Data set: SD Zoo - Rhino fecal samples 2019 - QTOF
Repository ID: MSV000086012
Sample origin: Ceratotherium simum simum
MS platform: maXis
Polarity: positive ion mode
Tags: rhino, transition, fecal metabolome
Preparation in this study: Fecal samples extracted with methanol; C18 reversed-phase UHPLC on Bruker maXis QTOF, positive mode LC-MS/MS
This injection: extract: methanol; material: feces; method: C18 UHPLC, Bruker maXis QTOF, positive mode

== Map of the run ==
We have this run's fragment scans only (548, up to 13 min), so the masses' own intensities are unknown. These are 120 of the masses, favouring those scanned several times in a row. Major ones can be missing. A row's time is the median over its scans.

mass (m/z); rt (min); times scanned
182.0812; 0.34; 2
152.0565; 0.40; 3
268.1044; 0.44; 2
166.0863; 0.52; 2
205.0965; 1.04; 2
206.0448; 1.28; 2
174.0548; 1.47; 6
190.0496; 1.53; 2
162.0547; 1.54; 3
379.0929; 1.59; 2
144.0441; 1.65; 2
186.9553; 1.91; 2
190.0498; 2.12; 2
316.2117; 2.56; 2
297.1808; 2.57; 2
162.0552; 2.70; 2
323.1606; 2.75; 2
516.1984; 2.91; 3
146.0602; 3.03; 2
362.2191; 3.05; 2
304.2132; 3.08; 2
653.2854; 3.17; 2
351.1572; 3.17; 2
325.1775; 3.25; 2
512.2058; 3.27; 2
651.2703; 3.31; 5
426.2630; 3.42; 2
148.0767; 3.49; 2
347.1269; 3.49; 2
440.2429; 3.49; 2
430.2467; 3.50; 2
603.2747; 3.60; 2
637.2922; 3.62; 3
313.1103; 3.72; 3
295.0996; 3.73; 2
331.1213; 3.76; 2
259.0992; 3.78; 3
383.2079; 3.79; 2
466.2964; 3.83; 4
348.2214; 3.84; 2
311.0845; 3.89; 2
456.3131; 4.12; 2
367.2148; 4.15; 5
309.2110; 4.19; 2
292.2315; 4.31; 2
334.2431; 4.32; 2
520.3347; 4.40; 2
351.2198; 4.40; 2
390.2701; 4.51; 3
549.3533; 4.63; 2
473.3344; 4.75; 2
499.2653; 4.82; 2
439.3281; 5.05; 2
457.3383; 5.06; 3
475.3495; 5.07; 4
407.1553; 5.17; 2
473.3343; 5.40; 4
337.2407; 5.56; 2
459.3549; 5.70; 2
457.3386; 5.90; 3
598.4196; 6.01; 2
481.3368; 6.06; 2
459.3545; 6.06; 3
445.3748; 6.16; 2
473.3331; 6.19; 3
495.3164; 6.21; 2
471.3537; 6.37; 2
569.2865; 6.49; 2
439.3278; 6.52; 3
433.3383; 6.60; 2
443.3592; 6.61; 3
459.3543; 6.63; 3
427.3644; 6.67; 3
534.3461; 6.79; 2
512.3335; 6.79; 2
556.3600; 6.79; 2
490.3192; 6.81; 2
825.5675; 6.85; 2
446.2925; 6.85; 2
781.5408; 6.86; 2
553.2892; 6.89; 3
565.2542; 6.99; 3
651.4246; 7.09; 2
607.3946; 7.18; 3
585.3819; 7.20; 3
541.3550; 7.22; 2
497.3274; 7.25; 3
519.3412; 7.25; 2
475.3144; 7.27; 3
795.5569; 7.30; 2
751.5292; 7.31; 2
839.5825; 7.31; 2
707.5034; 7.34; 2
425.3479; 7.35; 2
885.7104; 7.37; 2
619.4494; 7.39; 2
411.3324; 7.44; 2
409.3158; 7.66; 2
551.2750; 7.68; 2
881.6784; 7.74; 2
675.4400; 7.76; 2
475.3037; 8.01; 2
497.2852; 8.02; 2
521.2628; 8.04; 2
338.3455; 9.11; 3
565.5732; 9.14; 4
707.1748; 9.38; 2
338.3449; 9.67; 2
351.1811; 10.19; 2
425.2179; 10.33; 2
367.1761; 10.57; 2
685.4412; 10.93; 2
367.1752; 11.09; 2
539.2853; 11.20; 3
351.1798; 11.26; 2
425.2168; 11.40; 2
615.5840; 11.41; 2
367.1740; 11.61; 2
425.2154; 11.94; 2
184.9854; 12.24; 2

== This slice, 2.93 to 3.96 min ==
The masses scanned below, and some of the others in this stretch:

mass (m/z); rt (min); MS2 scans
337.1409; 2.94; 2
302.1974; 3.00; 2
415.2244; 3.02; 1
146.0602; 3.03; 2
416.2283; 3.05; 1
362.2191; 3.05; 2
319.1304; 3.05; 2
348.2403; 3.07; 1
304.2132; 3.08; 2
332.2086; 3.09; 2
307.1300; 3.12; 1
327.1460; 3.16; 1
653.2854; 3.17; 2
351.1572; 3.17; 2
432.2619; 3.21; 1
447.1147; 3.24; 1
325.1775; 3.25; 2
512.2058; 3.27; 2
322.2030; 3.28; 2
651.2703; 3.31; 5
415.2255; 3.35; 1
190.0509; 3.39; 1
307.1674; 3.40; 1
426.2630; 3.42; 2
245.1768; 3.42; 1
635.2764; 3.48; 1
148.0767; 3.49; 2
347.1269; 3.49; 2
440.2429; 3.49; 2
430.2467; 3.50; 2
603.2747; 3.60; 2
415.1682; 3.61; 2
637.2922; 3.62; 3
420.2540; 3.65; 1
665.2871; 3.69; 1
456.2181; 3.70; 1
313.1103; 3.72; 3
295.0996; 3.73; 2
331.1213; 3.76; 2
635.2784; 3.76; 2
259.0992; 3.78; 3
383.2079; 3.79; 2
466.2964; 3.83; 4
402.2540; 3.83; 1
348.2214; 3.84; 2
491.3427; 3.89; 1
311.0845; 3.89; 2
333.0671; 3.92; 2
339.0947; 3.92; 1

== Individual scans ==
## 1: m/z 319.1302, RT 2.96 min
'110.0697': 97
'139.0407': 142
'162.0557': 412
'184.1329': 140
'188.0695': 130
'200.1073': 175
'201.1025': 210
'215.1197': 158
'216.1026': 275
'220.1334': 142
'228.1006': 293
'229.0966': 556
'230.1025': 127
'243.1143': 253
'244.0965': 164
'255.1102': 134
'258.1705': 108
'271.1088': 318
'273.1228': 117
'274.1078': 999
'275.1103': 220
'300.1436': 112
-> Tentative composition C16H19N2O5+. Another ion of the same compound would help confirm this.
Peaks: 162.0557 C9H8NO2+; 188.0695 C11H10NO2+; 200.1073 C13H14NO+; 201.1025 C12H13N2O+; 215.1197 C13H15N2O+; 216.1026 C13H14NO2+; 220.1334 C13H18NO2+ (loss of C3HNO3); 228.1006 C14H14NO2+ (loss of C2H5NO3); 229.0966 C13H13N2O2+ (loss of C3H6O3); 243.1143 C14H15N2O2+ (loss of C2H4O3); 244.0965 C14H14NO3+ (loss of C2H5NO2); 255.1102 C12H17NO5+•; 271.1088 C15H15N2O3+ (loss of CH4O2); 273.1228 C15H17N2O3+ (loss of CH2O2); 274.1078 C15H16NO4+ (loss of CH3NO)

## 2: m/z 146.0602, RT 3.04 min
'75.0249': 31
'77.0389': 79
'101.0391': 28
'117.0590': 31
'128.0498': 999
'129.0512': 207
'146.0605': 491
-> The ion is C9H8NO+. Likely class: Isoquinolines and derivatives.
Peaks: 77.0389 C6H5+ (loss of C3H3NO); 128.0498 C9H6N+ (loss of H2O); 146.0605 precursor

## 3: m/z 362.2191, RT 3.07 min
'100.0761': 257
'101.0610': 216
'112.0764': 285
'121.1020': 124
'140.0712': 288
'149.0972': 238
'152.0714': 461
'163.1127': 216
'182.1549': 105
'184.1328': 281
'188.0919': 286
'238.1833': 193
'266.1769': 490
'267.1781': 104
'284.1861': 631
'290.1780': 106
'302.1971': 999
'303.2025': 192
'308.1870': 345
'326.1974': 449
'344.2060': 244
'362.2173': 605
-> Likely formula C17H31NO7 ([M+H]+, ion C17H32NO7+).
Peaks: 100.0761 C5H10NO+; 101.0610 C5H9O2+; 112.0764 C6H10NO+; 121.1020 C9H13+; 140.0712 C7H10NO2+; 149.0972 C10H13O+; 152.0714 C8H10NO2+; 163.1127 C11H15O+; 182.1549 C11H20NO+; 184.1328 C10H18NO2+; 188.0919 C8H14NO4+; 266.1769 C15H24NO3+; 284.1861 C15H26NO4+ (loss of C2H6O3); 302.1971 C15H28NO5+ (loss of C2H4O2); 308.1870 C17H26NO4+ (loss of 3 H2O); 326.1974 C17H28NO5+ (loss of 2 H2O); 344.2060 C17H30NO6+ (loss of H2O); 362.2173 precursor

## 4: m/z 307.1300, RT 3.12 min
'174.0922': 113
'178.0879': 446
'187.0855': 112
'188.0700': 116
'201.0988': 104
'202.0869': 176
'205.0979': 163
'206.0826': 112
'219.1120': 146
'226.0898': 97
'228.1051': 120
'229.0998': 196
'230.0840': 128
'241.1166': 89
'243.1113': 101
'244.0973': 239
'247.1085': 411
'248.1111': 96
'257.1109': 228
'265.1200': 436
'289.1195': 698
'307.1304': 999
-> Likely formula C15H18N2O5 ([M+H]+, ion C15H19N2O5+).
Peaks: 174.0922 C11H12NO+; 187.0855 C11H11N2O+; 188.0700 C11H10NO2+; 202.0869 C12H12NO2+; 205.0979 C11H13N2O2+; 206.0826 C11H12NO3+; 219.1120 C12H15N2O2+ (loss of C3H4O3); 243.1113 C14H15N2O2+ (loss of CH2O2 + H2O); 244.0973 C14H14NO3+ (loss of CH5NO2); 247.1085 C13H15N2O3+ (loss of C2H4O2); 265.1200 C13H17N2O4+ (loss of C2H2O); 289.1195 C15H17N2O4+ (loss of H2O); 307.1304 precursor

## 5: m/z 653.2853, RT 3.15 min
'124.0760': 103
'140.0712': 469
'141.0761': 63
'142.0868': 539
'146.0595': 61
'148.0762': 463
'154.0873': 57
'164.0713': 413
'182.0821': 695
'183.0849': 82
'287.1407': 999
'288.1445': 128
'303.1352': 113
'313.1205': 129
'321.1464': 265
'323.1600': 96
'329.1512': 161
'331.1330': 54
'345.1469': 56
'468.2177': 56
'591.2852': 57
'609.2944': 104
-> Tentative composition C33H41N4O10+.
Peaks: 124.0760 C7H10NO+; 140.0712 C7H10NO2+; 142.0868 C7H12NO2+; 146.0595 C9H8NO+; 148.0762 C9H10NO+; 154.0873 C8H12NO2+; 164.0713 C9H10NO2+; 182.0821 C9H12NO3+; 287.1407 C16H19N2O3+; 303.1352 C16H19N2O4+; 323.1600 C16H23N2O5+; 329.1512 C18H21N2O4+; 468.2177 C30H30NO4+; 591.2852 C32H39N4O7+ (loss of CH2O3); 609.2944 C32H41N4O8+ (loss of CO2)

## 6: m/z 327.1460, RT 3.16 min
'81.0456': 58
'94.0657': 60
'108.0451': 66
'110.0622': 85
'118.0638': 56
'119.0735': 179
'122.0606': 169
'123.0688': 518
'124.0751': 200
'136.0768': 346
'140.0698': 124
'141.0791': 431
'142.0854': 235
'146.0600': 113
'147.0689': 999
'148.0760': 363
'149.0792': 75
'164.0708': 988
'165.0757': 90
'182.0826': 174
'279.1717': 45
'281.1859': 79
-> By mass alone: 136.0768 C8H10NO+, 108.0451 C6H6NO+, 94.0657 C6H8N+, 81.0456 C4H5N2+. Formula candidates: C15H24N2O4P+, score 0.23. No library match.

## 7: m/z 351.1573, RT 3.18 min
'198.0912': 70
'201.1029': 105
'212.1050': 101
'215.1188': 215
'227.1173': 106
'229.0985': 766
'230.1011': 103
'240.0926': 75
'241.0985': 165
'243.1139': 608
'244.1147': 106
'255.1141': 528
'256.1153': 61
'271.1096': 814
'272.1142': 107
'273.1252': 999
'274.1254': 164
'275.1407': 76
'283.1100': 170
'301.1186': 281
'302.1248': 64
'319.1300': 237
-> Likely formula C17H22N2O6 ([M+H]+, ion C17H23N2O6+).
Peaks: 198.0912 C13H12NO+; 201.1029 C12H13N2O+; 212.1050 C11H16O4+•; 215.1188 C13H15N2O+; 227.1173 C14H15N2O+; 229.0985 C13H13N2O2+; 241.0985 C14H13N2O2+; 243.1139 C14H15N2O2+; 255.1141 C15H15N2O2+; 271.1096 C15H15N2O3+; 273.1252 C15H17N2O3+ (loss of C2H6O3); 275.1407 C15H19N2O3+ (loss of C2H4O3); 283.1100 C16H15N2O3+; 301.1186 C16H17N2O4+; 319.1300 C16H19N2O5+ (loss of CH4O)

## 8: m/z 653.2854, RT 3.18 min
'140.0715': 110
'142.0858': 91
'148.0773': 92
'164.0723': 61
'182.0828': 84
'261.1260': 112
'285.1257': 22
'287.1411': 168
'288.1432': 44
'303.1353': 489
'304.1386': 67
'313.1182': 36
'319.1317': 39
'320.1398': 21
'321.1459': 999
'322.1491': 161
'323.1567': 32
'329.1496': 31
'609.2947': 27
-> Level 4: C36H39F3N2O6 | [M+H]+.
Peaks: 142.0858 C7H12NO2+; 148.0773 C6H11FNO2+; 164.0723 C6H11FNO3+; 182.0828 C6H13FNO4+

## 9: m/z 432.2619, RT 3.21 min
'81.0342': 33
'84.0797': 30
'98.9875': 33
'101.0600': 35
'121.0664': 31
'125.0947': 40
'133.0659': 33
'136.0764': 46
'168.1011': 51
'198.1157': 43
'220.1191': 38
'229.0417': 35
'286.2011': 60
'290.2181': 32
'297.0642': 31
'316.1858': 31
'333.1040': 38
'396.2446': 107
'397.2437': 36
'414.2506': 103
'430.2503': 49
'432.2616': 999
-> Losses from the precursor: H2O to 414.2506. By mass alone: 136.0764 C8H10NO+, 84.0797 C5H10N+, 81.0342 C5H5O+. No confident formula. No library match.

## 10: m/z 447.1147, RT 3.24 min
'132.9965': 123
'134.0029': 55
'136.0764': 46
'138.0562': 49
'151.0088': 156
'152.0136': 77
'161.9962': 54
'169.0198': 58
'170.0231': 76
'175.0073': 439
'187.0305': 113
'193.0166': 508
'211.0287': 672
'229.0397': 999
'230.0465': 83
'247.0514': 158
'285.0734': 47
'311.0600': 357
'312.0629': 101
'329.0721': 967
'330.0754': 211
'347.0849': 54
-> Formula candidates: C20H23N4O4S2+, score 0.14. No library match.

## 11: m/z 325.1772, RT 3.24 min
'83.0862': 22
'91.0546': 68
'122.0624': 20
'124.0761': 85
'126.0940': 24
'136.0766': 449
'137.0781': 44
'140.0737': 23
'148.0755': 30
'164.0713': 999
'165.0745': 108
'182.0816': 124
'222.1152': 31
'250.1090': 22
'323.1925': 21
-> Tentative composition C16H25N2O5+. A better scan would help confirm this.
Peaks: 91.0546 C7H7+; 124.0761 C7H10NO+; 136.0766 C8H10NO+; 164.0713 C9H10NO2+; 182.0816 C9H12NO3+

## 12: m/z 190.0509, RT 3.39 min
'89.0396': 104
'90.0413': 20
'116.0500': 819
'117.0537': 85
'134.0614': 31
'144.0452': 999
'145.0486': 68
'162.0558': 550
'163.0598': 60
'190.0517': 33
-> C10H7NO3, seen as [M+H]+. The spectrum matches Kynurenic acid, OC(=O)c1cc(=O)c2ccccc2[nH]1 (MSI level 2). (Organoheterocyclic compounds / Quinolines and derivatives).
Peaks: 89.0396 C7H5+; 116.0500 C8H6N+ (loss of C2H2O3); 144.0452 C9H6NO+ (loss of CH2O2); 162.0558 C9H8NO2+ (loss of CO); 190.0517 precursor

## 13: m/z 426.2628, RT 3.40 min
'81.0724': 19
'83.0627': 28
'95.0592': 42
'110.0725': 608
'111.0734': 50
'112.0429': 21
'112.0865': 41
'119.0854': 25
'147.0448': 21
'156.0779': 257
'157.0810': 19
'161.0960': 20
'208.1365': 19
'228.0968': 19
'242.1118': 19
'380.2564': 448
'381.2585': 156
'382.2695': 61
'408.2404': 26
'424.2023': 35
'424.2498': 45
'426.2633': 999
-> Likely formula C21H35N3O6 ([M+H]+, ion C21H36N3O6+).
Peaks: 112.0865 C5H10N3+; 119.0854 C9H11+; 156.0779 C6H10N3O2+; 380.2564 C20H34N3O4+ (loss of CH2O2); 382.2695 C20H36N3O4+ (loss of CO2); 426.2633 precursor

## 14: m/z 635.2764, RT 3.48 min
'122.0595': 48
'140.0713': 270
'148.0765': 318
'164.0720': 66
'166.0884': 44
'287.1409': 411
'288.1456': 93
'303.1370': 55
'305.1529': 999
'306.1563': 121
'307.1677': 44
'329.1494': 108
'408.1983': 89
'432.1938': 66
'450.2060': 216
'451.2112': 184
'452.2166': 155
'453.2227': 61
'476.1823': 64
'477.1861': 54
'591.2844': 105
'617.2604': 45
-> Likely formula C33H38N4O9 ([M+H]+, ion C33H39N4O9+). Likely class: Tetrapyrroles and derivatives. A better scan would help confirm this.
Peaks: 122.0595 C7H8NO+; 140.0713 C7H10NO2+; 148.0765 C9H10NO+; 164.0720 C9H10NO2+; 287.1409 C16H19N2O3+; 305.1529 C21H21O2+; 329.1494 C18H21N2O4+; 432.1938 C25H26N3O4+; 452.2166 C25H30N3O5+; 476.1823 C26H26N3O6+; 477.1861 C23H29N2O9+; 591.2844 C32H39N4O7+ (loss of CO2); 617.2604 C33H37N4O8+ (loss of H2O)

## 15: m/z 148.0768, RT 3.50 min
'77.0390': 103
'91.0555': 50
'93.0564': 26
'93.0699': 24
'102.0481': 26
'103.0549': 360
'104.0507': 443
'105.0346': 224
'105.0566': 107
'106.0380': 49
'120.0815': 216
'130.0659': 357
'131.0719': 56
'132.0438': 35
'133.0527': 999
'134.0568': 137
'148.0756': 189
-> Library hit: 3-methyl-2-oxindole; C9H9NO; [M+H]+; CC1C(=O)Nc2ccccc21. Ambiguous: Cc1c(O)[nH]c2ccccc12 fits too.
Peaks: 77.0390 C6H5+ (loss of C3H5NO); 91.0555 C7H7+ (loss of C2H3NO); 93.0699 C7H9+ (loss of C2HNO); 103.0549 C8H7+ (loss of CH3NO); 104.0507 C7H6N+ (loss of C2H4O); 105.0346 C7H5O+ (loss of C2H5N); 120.0815 C8H10N+ (loss of CO); 130.0659 C9H8N+ (loss of H2O); 133.0527 C8H7NO+•; 148.0756 precursor

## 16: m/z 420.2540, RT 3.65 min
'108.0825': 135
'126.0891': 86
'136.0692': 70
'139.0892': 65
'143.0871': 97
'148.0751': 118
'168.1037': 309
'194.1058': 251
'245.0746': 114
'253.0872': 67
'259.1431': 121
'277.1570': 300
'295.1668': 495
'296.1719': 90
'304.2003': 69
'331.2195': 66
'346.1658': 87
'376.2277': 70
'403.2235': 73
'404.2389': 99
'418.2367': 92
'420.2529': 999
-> No confident formula. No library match.

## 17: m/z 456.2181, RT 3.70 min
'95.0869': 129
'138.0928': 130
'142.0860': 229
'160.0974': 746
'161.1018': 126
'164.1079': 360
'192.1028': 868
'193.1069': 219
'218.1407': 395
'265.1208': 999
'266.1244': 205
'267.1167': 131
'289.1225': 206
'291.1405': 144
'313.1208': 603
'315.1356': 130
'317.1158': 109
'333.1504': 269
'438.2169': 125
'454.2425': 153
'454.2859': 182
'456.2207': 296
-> By mass alone: 164.1079 C10H14NO+. No confident formula. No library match.

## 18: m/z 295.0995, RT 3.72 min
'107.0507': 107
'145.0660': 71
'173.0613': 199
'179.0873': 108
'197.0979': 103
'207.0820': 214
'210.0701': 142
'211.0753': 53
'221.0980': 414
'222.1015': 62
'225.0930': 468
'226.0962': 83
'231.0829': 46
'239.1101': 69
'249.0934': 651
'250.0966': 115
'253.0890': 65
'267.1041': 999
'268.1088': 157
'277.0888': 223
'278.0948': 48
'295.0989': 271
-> Losses from the precursor: H2O to 277.0888, CO to 267.1041, CH2O2 to 249.0934, C2H2O3 to 221.0980. No confident formula. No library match.

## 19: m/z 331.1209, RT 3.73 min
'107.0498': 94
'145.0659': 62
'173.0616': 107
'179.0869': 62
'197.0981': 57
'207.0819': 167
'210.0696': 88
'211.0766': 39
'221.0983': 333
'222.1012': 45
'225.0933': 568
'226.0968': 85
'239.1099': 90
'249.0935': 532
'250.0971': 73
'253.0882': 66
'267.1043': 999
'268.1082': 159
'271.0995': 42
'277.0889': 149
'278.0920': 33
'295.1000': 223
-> Losses from the precursor: 2 H2O to 295.1000, 3 H2O to 277.0889, CH2O2 + H2O to 267.1043. By mass alone: 107.0498 C7H7O+. Formula candidates: C16H19N4O2S+, score 0.12. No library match.

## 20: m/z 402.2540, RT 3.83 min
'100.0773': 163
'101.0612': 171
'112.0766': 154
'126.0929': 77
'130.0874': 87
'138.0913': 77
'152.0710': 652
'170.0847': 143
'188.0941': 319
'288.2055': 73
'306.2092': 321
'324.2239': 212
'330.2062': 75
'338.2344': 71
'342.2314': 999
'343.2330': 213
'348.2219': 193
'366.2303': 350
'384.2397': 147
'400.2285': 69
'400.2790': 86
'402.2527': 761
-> Losses from the precursor: 3 H2O to 348.2219, C2H4O2 to 342.2314. By mass alone: 130.0874 C6H12NO2+, 112.0766 C6H10NO+. No confident formula. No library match.

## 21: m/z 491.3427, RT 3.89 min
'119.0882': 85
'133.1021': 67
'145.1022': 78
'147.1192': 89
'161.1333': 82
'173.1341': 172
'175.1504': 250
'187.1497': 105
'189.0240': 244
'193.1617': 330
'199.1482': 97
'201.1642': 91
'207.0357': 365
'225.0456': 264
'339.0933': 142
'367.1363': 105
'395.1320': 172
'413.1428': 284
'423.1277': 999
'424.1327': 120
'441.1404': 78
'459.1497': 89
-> By mass alone: 161.1333 C12H17+, 145.1022 C11H13+, 133.1021 C10H13+. No confident formula. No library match.

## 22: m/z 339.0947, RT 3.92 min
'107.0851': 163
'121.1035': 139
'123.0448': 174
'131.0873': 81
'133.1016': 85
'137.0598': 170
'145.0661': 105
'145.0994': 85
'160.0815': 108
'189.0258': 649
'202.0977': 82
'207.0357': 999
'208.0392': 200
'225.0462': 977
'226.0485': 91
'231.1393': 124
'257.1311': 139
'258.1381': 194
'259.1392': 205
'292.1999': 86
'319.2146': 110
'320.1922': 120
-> Losses from the precursor: SO3 to 259.1392. By mass alone: 133.1016 C10H13+, 123.0448 C7H7O2+, 107.0851 C8H11+. No confident formula. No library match.

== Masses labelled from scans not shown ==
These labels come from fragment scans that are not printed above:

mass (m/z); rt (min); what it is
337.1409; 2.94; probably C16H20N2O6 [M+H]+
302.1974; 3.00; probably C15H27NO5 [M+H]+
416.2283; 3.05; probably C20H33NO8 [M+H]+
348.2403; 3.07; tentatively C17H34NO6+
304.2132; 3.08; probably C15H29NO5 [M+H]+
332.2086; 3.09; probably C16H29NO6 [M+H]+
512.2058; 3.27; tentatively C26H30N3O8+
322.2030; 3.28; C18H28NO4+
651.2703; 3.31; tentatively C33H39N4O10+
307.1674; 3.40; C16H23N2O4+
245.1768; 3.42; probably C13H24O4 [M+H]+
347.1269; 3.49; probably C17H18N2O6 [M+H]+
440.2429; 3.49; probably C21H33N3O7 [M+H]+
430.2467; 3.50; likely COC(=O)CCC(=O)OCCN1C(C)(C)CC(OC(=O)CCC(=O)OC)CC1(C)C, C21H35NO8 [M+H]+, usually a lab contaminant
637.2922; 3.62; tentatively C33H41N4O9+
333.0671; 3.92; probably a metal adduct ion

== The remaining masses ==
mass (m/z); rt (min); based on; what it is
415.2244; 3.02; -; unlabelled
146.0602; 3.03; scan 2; C9H8NO+
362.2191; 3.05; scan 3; probably C17H31NO7 [M+H]+
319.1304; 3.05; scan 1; tentatively C16H19N2O5+
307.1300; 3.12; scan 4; probably C15H18N2O5 [M+H]+
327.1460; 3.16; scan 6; unlabelled
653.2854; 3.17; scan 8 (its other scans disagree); probably C36H39F3N2O6 [M+H]+
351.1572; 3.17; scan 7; probably C17H22N2O6 [M+H]+
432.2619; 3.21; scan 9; unlabelled
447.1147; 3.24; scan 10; unlabelled
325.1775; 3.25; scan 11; tentatively C16H25N2O5+
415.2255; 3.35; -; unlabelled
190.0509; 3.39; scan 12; putatively Kynurenic acid, C10H7NO3 [M+H]+
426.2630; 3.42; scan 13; probably C21H35N3O6 [M+H]+
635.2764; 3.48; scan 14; probably C33H38N4O9 [M+H]+
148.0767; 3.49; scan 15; putatively 3-methyl-2-oxindole or an isomer, C9H9NO [M+H]+
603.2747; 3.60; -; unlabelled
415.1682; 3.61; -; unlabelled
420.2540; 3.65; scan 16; unlabelled
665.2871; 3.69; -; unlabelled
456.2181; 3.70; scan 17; unlabelled
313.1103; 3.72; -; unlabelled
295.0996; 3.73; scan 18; unlabelled
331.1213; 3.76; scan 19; unlabelled
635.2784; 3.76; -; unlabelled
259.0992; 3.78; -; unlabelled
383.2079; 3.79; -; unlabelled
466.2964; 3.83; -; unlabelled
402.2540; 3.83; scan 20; unlabelled
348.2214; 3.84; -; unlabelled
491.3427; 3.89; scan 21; unlabelled
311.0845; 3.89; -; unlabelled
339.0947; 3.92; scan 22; unlabelled